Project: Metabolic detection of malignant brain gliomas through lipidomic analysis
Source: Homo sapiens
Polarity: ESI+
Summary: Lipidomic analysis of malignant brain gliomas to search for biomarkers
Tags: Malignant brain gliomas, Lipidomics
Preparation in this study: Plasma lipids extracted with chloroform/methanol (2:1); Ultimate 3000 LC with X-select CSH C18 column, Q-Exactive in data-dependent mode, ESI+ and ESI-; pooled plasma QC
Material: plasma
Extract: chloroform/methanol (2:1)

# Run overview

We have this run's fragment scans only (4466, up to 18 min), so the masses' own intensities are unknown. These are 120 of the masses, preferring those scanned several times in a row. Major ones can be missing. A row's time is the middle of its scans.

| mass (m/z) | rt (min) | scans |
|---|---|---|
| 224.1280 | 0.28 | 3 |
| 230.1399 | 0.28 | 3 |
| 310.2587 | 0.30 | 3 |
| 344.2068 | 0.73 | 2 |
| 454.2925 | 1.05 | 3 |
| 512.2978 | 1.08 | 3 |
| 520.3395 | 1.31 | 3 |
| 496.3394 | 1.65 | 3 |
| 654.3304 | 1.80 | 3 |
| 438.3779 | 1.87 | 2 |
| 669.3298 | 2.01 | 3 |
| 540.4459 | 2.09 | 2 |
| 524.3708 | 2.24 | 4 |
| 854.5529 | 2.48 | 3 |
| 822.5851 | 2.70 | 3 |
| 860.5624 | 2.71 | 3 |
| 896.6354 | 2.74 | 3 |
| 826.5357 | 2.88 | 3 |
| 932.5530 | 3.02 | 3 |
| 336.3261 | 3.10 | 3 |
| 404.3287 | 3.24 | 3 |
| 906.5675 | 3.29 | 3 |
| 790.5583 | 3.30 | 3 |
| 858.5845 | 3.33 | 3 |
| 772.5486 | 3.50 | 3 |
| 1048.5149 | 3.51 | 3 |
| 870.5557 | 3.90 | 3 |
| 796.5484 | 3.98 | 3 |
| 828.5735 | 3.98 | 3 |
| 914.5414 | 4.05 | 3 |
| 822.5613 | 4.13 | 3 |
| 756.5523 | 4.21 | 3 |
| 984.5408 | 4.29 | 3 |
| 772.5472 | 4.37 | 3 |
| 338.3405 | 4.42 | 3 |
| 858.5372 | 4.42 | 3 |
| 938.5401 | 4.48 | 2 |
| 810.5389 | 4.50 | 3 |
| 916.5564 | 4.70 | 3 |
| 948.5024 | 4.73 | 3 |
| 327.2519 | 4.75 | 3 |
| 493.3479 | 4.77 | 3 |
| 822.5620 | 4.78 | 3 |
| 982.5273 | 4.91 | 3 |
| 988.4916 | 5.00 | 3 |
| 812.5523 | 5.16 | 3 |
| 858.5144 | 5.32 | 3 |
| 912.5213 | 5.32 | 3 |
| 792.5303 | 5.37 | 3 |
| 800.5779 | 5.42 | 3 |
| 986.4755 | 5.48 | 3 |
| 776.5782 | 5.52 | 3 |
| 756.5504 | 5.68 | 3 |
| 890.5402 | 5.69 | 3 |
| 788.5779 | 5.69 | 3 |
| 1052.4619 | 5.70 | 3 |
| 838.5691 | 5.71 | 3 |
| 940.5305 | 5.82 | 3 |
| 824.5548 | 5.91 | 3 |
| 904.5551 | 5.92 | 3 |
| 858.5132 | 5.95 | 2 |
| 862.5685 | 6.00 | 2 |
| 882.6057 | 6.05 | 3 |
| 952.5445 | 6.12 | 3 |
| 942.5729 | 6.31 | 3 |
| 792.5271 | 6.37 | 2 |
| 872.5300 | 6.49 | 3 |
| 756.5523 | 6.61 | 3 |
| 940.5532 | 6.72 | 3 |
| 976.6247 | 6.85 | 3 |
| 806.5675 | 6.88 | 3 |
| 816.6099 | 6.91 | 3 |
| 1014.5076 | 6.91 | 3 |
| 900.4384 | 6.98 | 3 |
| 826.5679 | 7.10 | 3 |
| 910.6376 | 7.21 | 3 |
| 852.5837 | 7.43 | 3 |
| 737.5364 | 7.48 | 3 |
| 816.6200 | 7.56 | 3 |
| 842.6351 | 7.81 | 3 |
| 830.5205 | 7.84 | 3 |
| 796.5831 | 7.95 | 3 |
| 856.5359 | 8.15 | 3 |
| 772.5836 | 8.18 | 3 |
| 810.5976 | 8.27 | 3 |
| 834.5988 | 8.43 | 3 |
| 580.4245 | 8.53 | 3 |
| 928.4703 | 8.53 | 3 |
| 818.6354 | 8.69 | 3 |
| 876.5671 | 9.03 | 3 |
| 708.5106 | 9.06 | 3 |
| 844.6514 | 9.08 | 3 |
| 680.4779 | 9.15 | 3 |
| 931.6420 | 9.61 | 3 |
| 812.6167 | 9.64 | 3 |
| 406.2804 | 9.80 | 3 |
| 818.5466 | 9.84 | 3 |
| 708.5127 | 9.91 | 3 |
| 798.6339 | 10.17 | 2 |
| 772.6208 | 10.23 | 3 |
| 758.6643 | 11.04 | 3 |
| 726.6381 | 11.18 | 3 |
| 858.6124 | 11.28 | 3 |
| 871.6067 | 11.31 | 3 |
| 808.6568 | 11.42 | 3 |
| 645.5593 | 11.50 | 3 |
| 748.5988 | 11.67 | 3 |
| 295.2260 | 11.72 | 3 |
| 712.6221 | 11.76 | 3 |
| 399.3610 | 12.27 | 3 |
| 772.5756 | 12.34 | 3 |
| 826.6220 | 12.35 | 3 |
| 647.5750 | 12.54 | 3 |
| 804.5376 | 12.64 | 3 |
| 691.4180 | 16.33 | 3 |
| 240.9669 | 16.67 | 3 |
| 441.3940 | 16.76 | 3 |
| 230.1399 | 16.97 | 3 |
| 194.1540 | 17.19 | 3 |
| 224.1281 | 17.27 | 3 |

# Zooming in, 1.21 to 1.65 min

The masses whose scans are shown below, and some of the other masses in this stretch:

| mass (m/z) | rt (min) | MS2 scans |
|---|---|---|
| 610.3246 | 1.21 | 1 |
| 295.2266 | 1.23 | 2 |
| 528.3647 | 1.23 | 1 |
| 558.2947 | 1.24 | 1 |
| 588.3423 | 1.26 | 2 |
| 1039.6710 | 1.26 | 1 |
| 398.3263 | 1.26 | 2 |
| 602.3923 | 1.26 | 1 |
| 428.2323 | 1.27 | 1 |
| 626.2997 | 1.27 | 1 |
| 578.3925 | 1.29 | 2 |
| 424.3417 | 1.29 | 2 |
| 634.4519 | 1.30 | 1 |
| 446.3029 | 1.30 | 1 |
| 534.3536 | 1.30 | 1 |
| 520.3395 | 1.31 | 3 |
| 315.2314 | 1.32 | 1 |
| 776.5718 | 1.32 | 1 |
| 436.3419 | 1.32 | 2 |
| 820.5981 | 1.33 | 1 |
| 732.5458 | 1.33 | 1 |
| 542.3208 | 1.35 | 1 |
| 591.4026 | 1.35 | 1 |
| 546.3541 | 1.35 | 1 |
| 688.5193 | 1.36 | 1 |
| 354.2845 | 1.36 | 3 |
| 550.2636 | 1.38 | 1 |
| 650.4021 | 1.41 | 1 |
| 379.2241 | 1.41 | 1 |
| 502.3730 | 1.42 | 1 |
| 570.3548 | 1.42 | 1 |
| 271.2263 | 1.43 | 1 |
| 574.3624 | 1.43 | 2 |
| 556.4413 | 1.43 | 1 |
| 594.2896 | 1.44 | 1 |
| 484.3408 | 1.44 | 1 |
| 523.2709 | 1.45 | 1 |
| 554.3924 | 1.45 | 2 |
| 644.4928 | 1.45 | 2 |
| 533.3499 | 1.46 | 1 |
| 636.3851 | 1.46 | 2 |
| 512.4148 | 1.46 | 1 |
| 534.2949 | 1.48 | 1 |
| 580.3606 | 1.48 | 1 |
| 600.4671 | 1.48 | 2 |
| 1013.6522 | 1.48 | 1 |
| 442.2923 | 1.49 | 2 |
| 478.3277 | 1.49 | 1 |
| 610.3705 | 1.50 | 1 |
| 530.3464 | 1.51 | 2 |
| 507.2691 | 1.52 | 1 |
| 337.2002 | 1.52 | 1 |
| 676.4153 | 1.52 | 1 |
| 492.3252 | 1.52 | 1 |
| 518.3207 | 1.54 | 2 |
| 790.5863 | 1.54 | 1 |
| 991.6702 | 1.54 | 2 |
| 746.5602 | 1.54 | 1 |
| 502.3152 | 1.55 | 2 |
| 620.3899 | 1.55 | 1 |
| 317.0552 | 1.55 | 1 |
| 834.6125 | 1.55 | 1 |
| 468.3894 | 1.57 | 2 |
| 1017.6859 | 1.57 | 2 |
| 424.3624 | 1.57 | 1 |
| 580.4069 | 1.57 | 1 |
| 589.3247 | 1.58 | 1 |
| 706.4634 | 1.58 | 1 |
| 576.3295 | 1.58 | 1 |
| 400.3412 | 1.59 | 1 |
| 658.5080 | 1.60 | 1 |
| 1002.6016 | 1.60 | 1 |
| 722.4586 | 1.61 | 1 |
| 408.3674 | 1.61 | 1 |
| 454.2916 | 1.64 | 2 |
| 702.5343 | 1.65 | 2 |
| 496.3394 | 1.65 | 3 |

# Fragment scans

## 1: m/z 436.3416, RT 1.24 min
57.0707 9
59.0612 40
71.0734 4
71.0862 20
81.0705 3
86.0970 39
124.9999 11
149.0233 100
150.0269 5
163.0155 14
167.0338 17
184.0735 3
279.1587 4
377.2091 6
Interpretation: Ion formula probably C26H46NO4+. Class: Benzene and substituted derivatives.
Fragment ions:
- 57.0707 = C4H9+
- 71.0862 = C5H11+
- 149.0233 = C8H5O3+
- 167.0338 = C8H7O4+
- 279.1587 = C16H23O4+

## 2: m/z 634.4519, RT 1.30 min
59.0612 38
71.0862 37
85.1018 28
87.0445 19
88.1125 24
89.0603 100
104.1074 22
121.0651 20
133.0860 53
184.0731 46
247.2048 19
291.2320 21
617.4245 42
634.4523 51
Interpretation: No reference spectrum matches. Formula: undetermined. Low-mass fragments fit 104.1074 C5H14NO+, 89.0603 C4H9O2+, 88.1125 C5H14N+, 87.0445 C4H7O2+, 85.1018 C6H13+, 71.0862 C5H11+, 59.0612 C2H7N2+.

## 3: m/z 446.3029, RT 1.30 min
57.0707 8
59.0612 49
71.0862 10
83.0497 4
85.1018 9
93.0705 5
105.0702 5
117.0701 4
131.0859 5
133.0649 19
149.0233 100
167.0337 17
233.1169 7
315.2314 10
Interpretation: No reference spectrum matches. Formula: undetermined. Low-mass fragments fit 85.1018 C6H13+, 71.0862 C5H11+, 59.0612 C2H7N2+, 57.0707 C4H9+.

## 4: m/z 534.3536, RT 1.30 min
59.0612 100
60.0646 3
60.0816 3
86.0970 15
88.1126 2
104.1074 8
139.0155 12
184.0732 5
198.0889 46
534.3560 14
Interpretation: Ion formula probably C27H53NO7P+. Much of the strong signal is not assigned to this ion.

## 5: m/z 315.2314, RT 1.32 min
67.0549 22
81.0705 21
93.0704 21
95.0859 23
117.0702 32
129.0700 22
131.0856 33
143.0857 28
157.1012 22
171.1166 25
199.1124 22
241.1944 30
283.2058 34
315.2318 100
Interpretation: Ion formula C21H31O2+; adduct and structure open.
Fragment ions:
- 67.0549 = C5H7+
- 81.0705 = C6H9+
- 93.0704 = C7H9+
- 95.0859 = C7H11+
- 117.0702 = C9H9+
- 129.0700 = C10H9+
- 131.0856 = C10H11+
- 143.0857 = C11H11+
- 157.1012 = C12H13+
- 171.1166 = C13H15+
- 199.1124 = C14H15O+
- 241.1944 = C18H25+
- 283.2058 = C20H27O+
- 315.2318 = C21H31O2+ precursor

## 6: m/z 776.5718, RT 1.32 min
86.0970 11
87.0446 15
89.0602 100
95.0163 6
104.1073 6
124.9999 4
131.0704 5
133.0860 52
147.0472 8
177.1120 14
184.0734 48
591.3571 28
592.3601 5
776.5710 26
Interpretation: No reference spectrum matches. Formula: undetermined. Low-mass fragments fit 104.1073 C5H14NO+, 89.0602 C4H9O2+, 87.0446 C4H7O2+, 86.0970 C5H12N+.

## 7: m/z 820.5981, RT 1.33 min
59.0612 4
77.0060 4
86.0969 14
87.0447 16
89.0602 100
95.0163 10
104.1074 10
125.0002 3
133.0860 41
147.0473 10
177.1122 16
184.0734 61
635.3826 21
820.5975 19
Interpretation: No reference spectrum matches. Formula: undetermined. Low-mass fragments fit 104.1074 C5H14NO+, 89.0602 C4H9O2+, 87.0447 C4H7O2+, 86.0969 C5H12N+.

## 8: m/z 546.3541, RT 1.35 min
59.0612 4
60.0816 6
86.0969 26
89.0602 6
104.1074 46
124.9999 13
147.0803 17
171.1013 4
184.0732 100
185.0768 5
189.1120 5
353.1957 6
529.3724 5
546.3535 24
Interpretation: LPC 20:3, C28H52NO7P, [M+H]+; lysophosphatidylcholine by its class-specific fragments. Double-bond position and branching are not determined.
Fragment ions:
- 60.0816 = C3H10N+
- 86.0969 = C5H12N+
- 104.1074 = C5H14NO+
- 124.9999 = C2H6O4P+
- 147.0803 = C10H11O+
- 171.1013 = C9H15O3+
- 189.1120 = C9H17O4+
- 546.3535 = C28H53NO7P+ precursor

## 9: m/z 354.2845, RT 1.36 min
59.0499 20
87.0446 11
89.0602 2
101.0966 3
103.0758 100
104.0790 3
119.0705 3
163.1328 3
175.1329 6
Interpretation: C17H40NO6+; most likely C17H36O6 as [M+NH4]+. No structure assigned. Class: Organooxygen compounds.
Chance of each structure for C17H36O6 [M+NH4]+:
- 0.42 CCCCOCCOCCOCOCCOCCOCCCC
- 0.58 not listed
Fragment ions:
- 59.0499 = C3H7O+
- 87.0446 = C4H7O2+
- 103.0758 = C5H11O2+
- 175.1329 = C9H19O3+

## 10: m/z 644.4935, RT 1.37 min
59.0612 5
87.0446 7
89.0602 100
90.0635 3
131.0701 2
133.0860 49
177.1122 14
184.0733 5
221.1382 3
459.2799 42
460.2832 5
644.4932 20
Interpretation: C32H70NO11+; most likely C32H66O11 as [M+NH4]+. No structure assigned. Class: Organooxygen compounds.
Chance of each structure for C32H66O11 [M+NH4]+:
- 0.37 CCCCCCCCCCCCOCCOCCOCCOCCOCCOCCOCCOCCOCCOCCO
- 0.06 CC(C)CC(C)CC(CC(C)C)OCCOCCOCCOCCOCCOCCOCCOCCOCCOCCO
- 0.04 CCCCCCCCCCC(C)OCCOCCOCCOCCOCCOCCOCCOCCOCCOCCO (in silico)
- 0.53 not listed
Fragment ions:
- 87.0446 = C4H7O2+
- 89.0602 = C4H9O2+
- 133.0860 = C6H13O3+
- 177.1122 = C8H17O4+
- 459.2799 = C20H43O11+
- 644.4932 = C32H70NO11+ precursor

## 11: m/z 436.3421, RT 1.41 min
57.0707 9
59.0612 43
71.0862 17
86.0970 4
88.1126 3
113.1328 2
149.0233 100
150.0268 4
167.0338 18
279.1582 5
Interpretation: C26H46NO4+; most likely C26H42O4 as [M+NH4]+. No structure assigned.
Fragment ions:
- 57.0707 = C4H9+
- 71.0862 = C5H11+
- 149.0233 = C8H5O3+
- 167.0338 = C8H7O4+
- 279.1582 = C16H23O4+

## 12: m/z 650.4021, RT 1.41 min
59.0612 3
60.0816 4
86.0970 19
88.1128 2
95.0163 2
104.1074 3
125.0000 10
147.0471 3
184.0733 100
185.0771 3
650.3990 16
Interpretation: Lipid PC 24:2;O2 (C32H61NO10P, [M]+); chains and positions are not fixed.
Fragment ions:
- 86.0970 = C5H12N+
- 125.0000 = C2H6O4P+
- 650.3990 = C32H61NO10P+ precursor

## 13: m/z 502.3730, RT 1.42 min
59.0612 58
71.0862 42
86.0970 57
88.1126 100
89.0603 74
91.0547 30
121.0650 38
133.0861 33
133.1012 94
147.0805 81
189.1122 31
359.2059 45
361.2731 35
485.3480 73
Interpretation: Ion formula C27H52NO7+; adduct and structure open.
Fragment ions:
- 71.0862 = C5H11+
- 91.0547 = C7H7+
- 121.0650 = C8H9O+
- 133.1012 = C10H13+
- 147.0805 = C10H11O+
- 189.1122 = C9H17O4+
- 359.2059 = C18H31O7+
- 485.3480 = C27H49O7+

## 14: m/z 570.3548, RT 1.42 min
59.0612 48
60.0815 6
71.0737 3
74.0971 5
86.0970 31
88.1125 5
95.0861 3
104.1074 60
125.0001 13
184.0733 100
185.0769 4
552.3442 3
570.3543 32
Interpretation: Fragments are those of a lysophosphatidylcholine. Mass fits LPC 22:5, C30H52NO7P, as [M+H]+.
Fragment ions:
- 60.0815 = C3H10N+
- 74.0971 = C4H12N+
- 86.0970 = C5H12N+
- 88.1125 = C5H14N+
- 104.1074 = C5H14NO+
- 125.0001 = C2H6O4P+
- 570.3543 = C30H53NO7P+ precursor

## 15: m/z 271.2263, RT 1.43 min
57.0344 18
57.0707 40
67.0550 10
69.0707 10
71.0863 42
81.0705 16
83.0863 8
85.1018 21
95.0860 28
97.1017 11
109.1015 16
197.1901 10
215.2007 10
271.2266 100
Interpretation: Ion formula C16H31O3+; adduct and structure open. May be an in-source fragment.
Fragment ions:
- 57.0344 = C3H5O+
- 57.0707 = C4H9+
- 67.0550 = C5H7+
- 69.0707 = C5H9+
- 71.0863 = C5H11+
- 81.0705 = C6H9+
- 83.0863 = C6H11+
- 85.1018 = C6H13+
- 95.0860 = C7H11+
- 97.1017 = C7H13+
- 109.1015 = C8H13+
- 197.1901 = C13H25O+
- 215.2007 = C13H27O2+
- 271.2266 = C16H31O3+ precursor

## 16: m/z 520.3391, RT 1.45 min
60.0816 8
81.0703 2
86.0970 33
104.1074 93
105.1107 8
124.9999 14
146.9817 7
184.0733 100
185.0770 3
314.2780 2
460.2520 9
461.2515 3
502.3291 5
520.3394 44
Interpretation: C26H51NO7P+; most likely C26H50NO7P as [M+H]+. No structure assigned.
Fragment ions:
- 60.0816 = C3H10N+
- 86.0970 = C5H12N+
- 104.1074 = C5H14NO+
- 124.9999 = C2H6O4P+
- 502.3291 = C26H49NO6P+
- 520.3394 = C26H51NO7P+ precursor

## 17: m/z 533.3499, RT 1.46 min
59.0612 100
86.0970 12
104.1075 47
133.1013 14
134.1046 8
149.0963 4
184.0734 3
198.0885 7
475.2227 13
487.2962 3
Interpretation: Ion formula C30H50N2O4P+; adduct and structure open. This ion alone may not settle the call.
Fragment ions:
- 59.0612 = C2H7N2+
- 86.0970 = C5H12N+
- 104.1075 = C5H14NO+
- 133.1013 = C10H13+
- 198.0885 = C6H17NO4P+

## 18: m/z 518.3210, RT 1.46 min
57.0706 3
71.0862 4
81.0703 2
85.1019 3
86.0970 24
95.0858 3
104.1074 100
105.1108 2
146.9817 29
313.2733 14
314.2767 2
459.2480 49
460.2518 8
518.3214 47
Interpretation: [M+Na]+ of LPC 16:0, C24H50NO7P; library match, given at the level the spectrum supports. Compound class: lysophosphatidylcholine.
Fragment ions:
- 57.0706 = C4H9+
- 71.0862 = C5H11+
- 81.0703 = C6H9+
- 85.1019 = C6H13+
- 86.0970 = C5H12N+
- 95.0858 = C7H11+
- 104.1074 = C5H14NO+
- 146.9817 = C2H5NaO4P+
- 313.2733 = C19H37O3+
- 459.2480 = C21H41NaO7P+
- 518.3214 = C24H50NNaO7P+ precursor

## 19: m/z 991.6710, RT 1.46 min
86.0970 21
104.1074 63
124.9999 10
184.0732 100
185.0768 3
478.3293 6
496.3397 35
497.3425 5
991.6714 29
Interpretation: Comes out with scan 18, and the two masses fit one molecule, C24H50NO7P, as [M+Na]+ there and [2M+H]+ here. So this ion is probably C48H101N2O14P2+.
Fragment ions:
- 86.0970 = C5H12N+
- 104.1074 = C5H14NO+
- 124.9999 = C2H6O4P+
- 496.3397 = C24H51NO7P+
- 991.6714 = C48H101N2O14P2+ precursor

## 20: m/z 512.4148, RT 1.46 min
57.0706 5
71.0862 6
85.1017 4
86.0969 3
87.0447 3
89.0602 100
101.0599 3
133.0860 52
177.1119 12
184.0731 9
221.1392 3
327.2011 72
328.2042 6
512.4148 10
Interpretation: C26H58NO8+; most likely C26H54O8 as [M+NH4]+. No structure assigned. Class: Organooxygen compounds.
Fragment ions:
- 57.0706 = C4H9+
- 71.0862 = C5H11+
- 89.0602 = C4H9O2+
- 133.0860 = C6H13O3+
- 177.1119 = C8H17O4+
- 327.2011 = C14H31O8+
- 512.4148 = C26H58NO8+ precursor

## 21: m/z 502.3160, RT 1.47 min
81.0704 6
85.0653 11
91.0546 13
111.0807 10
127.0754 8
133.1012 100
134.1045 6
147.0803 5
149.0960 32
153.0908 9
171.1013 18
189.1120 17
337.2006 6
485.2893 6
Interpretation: C29H40O6, [M+NH4]+: CCCc1ccc(C2OC(C(O)CO)C3OC(c4ccc(CCC)cc4)OC(CCC)C3O2)cc1 or an isomer (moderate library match).
Fragment ions:
- 85.0653 = C5H9O+
- 91.0546 = C7H7+
- 133.1012 = C10H13+
- 147.0803 = C10H11O+
- 149.0960 = C10H13O+
- 153.0908 = C9H13O2+
- 171.1013 = C9H15O3+
- 189.1120 = C9H17O4+
- 485.2893 = C29H41O6+

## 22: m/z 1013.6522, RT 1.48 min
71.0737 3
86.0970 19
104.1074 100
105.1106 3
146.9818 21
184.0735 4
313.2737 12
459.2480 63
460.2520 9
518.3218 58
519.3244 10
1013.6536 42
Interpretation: Comes out with scan 18, and together they fit one molecule, C24H50NO7P, as [M+Na]+ there and [2M+Na]+ here. So this ion is probably C48H100N2NaO14P2+.
Fragment ions:
- 86.0970 = C5H12N+
- 104.1074 = C5H14NO+
- 1013.6536 = C48H100N2NaO14P2+ precursor

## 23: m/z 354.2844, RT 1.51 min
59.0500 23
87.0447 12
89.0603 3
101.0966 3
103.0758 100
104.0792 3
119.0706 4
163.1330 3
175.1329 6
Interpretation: C17H40NO6+; most likely C17H36O6 as [M+NH4]+. No structure assigned. Class: Organooxygen compounds.
Chance of each structure for C17H36O6 [M+NH4]+:
- 0.42 CCCCOCCOCCOCOCCOCCOCCCC
- 0.58 not listed
Fragment ions:
- 59.0500 = C3H7O+
- 87.0447 = C4H7O2+
- 103.0758 = C5H11O2+
- 175.1329 = C9H19O3+

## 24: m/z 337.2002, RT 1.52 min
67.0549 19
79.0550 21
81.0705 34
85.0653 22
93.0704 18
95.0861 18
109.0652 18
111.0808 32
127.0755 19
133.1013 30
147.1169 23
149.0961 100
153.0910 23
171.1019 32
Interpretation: C19H29O5+; most likely C19H28O5 as [M+H]+. No structure assigned.
Fragment ions:
- 67.0549 = C5H7+
- 79.0550 = C6H7+
- 81.0705 = C6H9+
- 85.0653 = C5H9O+
- 93.0704 = C7H9+
- 95.0861 = C7H11+
- 109.0652 = C7H9O+
- 111.0808 = C7H11O+
- 127.0755 = C7H11O2+
- 133.1013 = C10H13+
- 147.1169 = C11H15+
- 149.0961 = C10H13O+
- 153.0910 = C9H13O2+
- 171.1019 = C9H15O3+

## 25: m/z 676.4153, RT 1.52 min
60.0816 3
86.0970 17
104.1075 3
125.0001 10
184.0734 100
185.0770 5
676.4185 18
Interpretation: Likely the lipid PC 26:3;O2 (C34H62NO10P, [M+H]+).
Fragment ions:
- 86.0970 = C5H12N+
- 125.0001 = C2H6O4P+
- 676.4185 = C34H63NO10P+ precursor

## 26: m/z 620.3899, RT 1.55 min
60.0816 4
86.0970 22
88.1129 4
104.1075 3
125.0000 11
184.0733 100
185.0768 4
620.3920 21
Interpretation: Ion formula C31H59NO9P+; adduct and structure open. Class: Glycerophospholipids.
Fragment ions:
- 60.0816 = C3H10N+
- 86.0970 = C5H12N+
- 125.0000 = C2H6O4P+
- 620.3920 = C31H59NO9P+ precursor

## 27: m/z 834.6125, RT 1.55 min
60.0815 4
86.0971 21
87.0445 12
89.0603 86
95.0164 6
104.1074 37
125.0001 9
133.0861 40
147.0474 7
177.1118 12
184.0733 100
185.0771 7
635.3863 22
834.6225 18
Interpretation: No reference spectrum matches. Formula: undetermined. Low-mass fragments fit 104.1074 C5H14NO+, 89.0603 C4H9O2+, 87.0445 C4H7O2+, 86.0971 C5H12N+.

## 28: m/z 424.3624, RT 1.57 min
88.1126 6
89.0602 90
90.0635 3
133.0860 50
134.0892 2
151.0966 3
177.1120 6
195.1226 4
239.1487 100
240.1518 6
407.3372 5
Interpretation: Likely Laureth-5, CCCCCCCCCCCCOCCOCCOCCOCCOCCO or a close isomer (C22H46O6, [M+NH4]+). Class: Organooxygen compounds.
Chance of each structure for C22H46O6 [M+NH4]+:
- 0.49 Laureth-5, CCCCCCCCCCCCOCCOCCOCCOCCOCCO
- 0.17 CCCCCCCCCCC(C)OCCOCCOCCOCCOCCO
- 0.09 CCCCCCCCCC(CC)OCCOCCOCCOCCOCCO
- 0.04 CCCCCCCC(CCCC)OCCOCCOCCOCCOCCO
- 0.21 not listed
Fragment ions:
- 239.1487 = C10H23O6+
- 407.3372 = C22H47O6+

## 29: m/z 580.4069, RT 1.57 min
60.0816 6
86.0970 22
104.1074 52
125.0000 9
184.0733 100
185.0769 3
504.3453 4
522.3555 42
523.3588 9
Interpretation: Ion formula probably C28H59N3O7P+. Class: Glycerophospholipids.
Fragment ions:
- 60.0816 = C3H10N+
- 86.0970 = C5H12N+
- 104.1074 = C5H14NO+
- 125.0000 = C2H6O4P+
- 504.3453 = C26H51NO6P+
- 522.3555 = C26H53NO7P+

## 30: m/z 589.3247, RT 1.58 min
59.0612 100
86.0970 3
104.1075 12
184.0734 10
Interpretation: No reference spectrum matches. Formula: undetermined. Low-mass fragments fit 104.1075 C5H14NO+, 59.0612 C2H7N2+.

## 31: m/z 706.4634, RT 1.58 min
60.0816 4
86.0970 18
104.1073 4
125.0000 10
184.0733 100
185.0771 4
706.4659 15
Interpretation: Ion formula C36H69NO10P+; adduct and structure open. Class: Glycerophospholipids. This scan alone may not settle the call.
Fragment ions:
- 60.0816 = C3H10N+
- 86.0970 = C5H12N+
- 125.0000 = C2H6O4P+
- 706.4659 = C36H69NO10P+ precursor

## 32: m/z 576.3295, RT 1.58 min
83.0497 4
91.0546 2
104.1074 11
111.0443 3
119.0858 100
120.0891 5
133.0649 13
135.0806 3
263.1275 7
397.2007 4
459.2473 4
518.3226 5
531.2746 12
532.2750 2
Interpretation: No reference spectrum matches. Tentative formulas, best first: C28H51NO9P+ 0.37. Neutral losses: C2H7N to 531.2746. Low-mass fragments fit 119.0858 C9H11+, 104.1074 C5H14NO+.

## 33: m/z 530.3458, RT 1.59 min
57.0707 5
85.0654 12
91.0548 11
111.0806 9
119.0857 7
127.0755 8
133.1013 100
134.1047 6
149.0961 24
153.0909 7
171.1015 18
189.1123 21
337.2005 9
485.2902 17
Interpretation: C31H48NO6+; most likely C31H44O6 as [M+NH4]+. No structure assigned. Class: Benzene and substituted derivatives.
Fragment ions:
- 57.0707 = C4H9+
- 85.0654 = C5H9O+
- 91.0548 = C7H7+
- 111.0806 = C7H11O+
- 119.0857 = C9H11+
- 127.0755 = C7H11O2+
- 133.1013 = C10H13+
- 149.0961 = C10H13O+
- 153.0909 = C9H13O2+
- 171.1015 = C9H15O3+
- 189.1123 = C9H17O4+
- 337.2005 = C19H29O5+
- 485.2902 = C29H41O6+

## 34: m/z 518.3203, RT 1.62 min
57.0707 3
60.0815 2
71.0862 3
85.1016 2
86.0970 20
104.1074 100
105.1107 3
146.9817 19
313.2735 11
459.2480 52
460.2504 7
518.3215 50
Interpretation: [M+Na]+ of LPC 16:0, C24H50NO7P; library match, given at the level the spectrum supports. Class: lysophosphatidylcholine.
Fragment ions:
- 57.0707 = C4H9+
- 60.0815 = C3H10N+
- 71.0862 = C5H11+
- 86.0970 = C5H12N+
- 104.1074 = C5H14NO+
- 146.9817 = C2H5NaO4P+
- 313.2735 = C19H37O3+
- 459.2480 = C21H41NaO7P+
- 518.3215 = C24H50NNaO7P+ precursor

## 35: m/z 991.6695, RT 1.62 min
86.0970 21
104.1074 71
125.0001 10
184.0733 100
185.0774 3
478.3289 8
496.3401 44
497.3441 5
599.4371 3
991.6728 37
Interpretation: Appears at about the same time as scan 18, and the two masses fit one molecule, C24H50NO7P, as [M+Na]+ there and [2M+H]+ here. The ion is then C48H101N2O14P2+.
Fragment ions:
- 86.0970 = C5H12N+
- 104.1074 = C5H14NO+
- 125.0001 = C2H6O4P+
- 478.3289 = C24H49NO6P+
- 991.6728 = C48H101N2O14P2+ precursor

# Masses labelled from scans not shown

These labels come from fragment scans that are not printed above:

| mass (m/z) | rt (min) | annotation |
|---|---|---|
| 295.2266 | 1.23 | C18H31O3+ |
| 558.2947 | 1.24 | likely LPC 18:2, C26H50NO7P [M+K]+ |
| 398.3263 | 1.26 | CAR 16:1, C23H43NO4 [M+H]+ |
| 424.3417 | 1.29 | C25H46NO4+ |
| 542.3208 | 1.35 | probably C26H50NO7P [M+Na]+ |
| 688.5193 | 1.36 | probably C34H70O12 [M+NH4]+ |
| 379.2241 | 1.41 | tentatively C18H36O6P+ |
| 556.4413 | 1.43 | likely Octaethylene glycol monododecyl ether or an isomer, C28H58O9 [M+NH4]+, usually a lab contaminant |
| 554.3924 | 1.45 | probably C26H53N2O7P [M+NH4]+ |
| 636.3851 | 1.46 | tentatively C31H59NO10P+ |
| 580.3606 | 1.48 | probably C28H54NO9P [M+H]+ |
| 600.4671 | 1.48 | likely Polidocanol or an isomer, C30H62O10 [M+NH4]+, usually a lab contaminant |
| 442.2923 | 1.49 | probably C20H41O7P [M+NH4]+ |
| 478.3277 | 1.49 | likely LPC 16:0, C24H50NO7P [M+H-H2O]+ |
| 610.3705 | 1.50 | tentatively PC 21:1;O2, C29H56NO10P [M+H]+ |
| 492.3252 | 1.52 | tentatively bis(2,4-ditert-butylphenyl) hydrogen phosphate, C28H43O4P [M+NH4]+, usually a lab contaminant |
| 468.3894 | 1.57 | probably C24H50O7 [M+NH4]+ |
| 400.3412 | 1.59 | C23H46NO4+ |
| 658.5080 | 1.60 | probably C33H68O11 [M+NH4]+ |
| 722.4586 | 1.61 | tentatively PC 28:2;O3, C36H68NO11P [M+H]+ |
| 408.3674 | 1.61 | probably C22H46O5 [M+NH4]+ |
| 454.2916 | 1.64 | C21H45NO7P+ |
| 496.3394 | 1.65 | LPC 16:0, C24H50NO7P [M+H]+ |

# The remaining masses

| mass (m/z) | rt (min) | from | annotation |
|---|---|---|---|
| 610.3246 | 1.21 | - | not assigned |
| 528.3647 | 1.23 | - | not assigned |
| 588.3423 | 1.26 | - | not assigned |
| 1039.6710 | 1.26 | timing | probably [2M+H]+ of the molecule that gives 558.2947 (likely LPC 18:2) |
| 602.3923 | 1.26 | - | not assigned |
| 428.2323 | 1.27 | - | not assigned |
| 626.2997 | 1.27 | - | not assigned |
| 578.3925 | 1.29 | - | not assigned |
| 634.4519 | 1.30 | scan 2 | not assigned |
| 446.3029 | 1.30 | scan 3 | not assigned |
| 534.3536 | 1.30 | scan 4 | tentatively C27H53NO7P+ (the spectrum may be mixed) |
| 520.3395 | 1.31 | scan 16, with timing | probably [M+H]+ of the molecule that gives 558.2947 (likely LPC 18:2) |
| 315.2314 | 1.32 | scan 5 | C21H31O2+ |
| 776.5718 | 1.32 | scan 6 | not assigned |
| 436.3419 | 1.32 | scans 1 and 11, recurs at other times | probably C26H42O4 [M+NH4]+ (perhaps background, or a peak's tail) |
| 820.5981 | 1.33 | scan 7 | not assigned |
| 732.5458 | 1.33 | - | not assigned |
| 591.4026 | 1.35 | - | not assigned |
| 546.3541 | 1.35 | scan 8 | LPC 20:3, C28H52NO7P [M+H]+ |
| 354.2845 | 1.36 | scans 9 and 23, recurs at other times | probably C17H36O6 [M+NH4]+ (perhaps background, or a peak's tail) |
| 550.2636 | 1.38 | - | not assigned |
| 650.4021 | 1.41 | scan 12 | PC 24:2;O2, C32H61NO10P [M]+ |
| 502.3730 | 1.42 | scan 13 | C27H52NO7+ |
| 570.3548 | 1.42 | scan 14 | LPC 22:5, C30H52NO7P [M+H]+ |
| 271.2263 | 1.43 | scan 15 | C16H31O3+ |
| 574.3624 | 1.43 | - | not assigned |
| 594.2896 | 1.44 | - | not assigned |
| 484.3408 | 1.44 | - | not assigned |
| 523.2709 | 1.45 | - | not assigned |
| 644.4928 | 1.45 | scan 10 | probably C32H66O11 [M+NH4]+ |
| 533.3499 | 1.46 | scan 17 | probably C30H50N2O4P+ |
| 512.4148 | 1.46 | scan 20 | probably C26H54O8 [M+NH4]+ |
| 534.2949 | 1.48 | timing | probably [M+K]+ of the molecule that gives 518.3207 (putatively LPC 16:0) |
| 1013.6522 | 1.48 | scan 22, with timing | probably [2M+Na]+ of the molecule that gives 518.3207 (putatively LPC 16:0) |
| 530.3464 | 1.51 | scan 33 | probably C31H44O6 [M+NH4]+ |
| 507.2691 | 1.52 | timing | probably [M+Na]+ of the molecule that gives 502.3152 (C29H40O6) |
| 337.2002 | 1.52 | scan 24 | probably C19H28O5 [M+H]+ |
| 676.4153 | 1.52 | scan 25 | likely PC 26:3;O2, C34H62NO10P [M+H]+ |
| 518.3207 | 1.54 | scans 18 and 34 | putatively LPC 16:0, C24H50NO7P [M+Na]+ |
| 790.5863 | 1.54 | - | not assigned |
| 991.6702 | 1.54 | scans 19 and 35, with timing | probably [2M+H]+ of the molecule that gives 518.3207 (putatively LPC 16:0) |
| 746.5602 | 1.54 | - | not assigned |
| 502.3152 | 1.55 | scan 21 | tentatively CCCc1ccc(C2OC(C(O)CO)C3OC(c4ccc(CCC)cc4)OC(CCC)C3O2)cc1 or an isomer, C29H40O6 [M+NH4]+ |
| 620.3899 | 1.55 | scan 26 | C31H59NO9P+ |
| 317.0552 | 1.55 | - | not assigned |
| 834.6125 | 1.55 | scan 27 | not assigned |
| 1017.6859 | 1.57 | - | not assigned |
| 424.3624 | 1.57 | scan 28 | likely Laureth-5 or an isomer, C22H46O6 [M+NH4]+, usually a lab contaminant |
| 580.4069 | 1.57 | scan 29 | tentatively C28H59N3O7P+ |
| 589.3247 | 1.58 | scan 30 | not assigned |
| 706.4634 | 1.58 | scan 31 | probably C36H69NO10P+ |
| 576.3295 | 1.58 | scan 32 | not assigned |
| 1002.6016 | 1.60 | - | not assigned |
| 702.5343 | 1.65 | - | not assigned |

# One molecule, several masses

- At 1.24 min, 3 masses probably come from one molecule, likely LPC 18:2 (C26H50NO7P): 558.2947 [M+K]+, 520.3395 [M+H]+ and 1039.6710 [2M+H]+.
- At 1.54 min, 4 masses probably come from one molecule, putatively LPC 16:0 (C24H50NO7P): 518.3207 [M+Na]+, 534.2949 [M+K]+, 991.6702 [2M+H]+ and 1013.6522 [2M+Na]+.
- At 1.55 min, 2 masses probably come from one molecule, tentatively CCCc1ccc(C2OC(C(O)CO)C3OC(c4ccc(CCC)cc4)OC(CCC)C3O2)cc1 or an isomer (C29H40O6): 502.3152 [M+NH4]+ and 507.2691 [M+Na]+.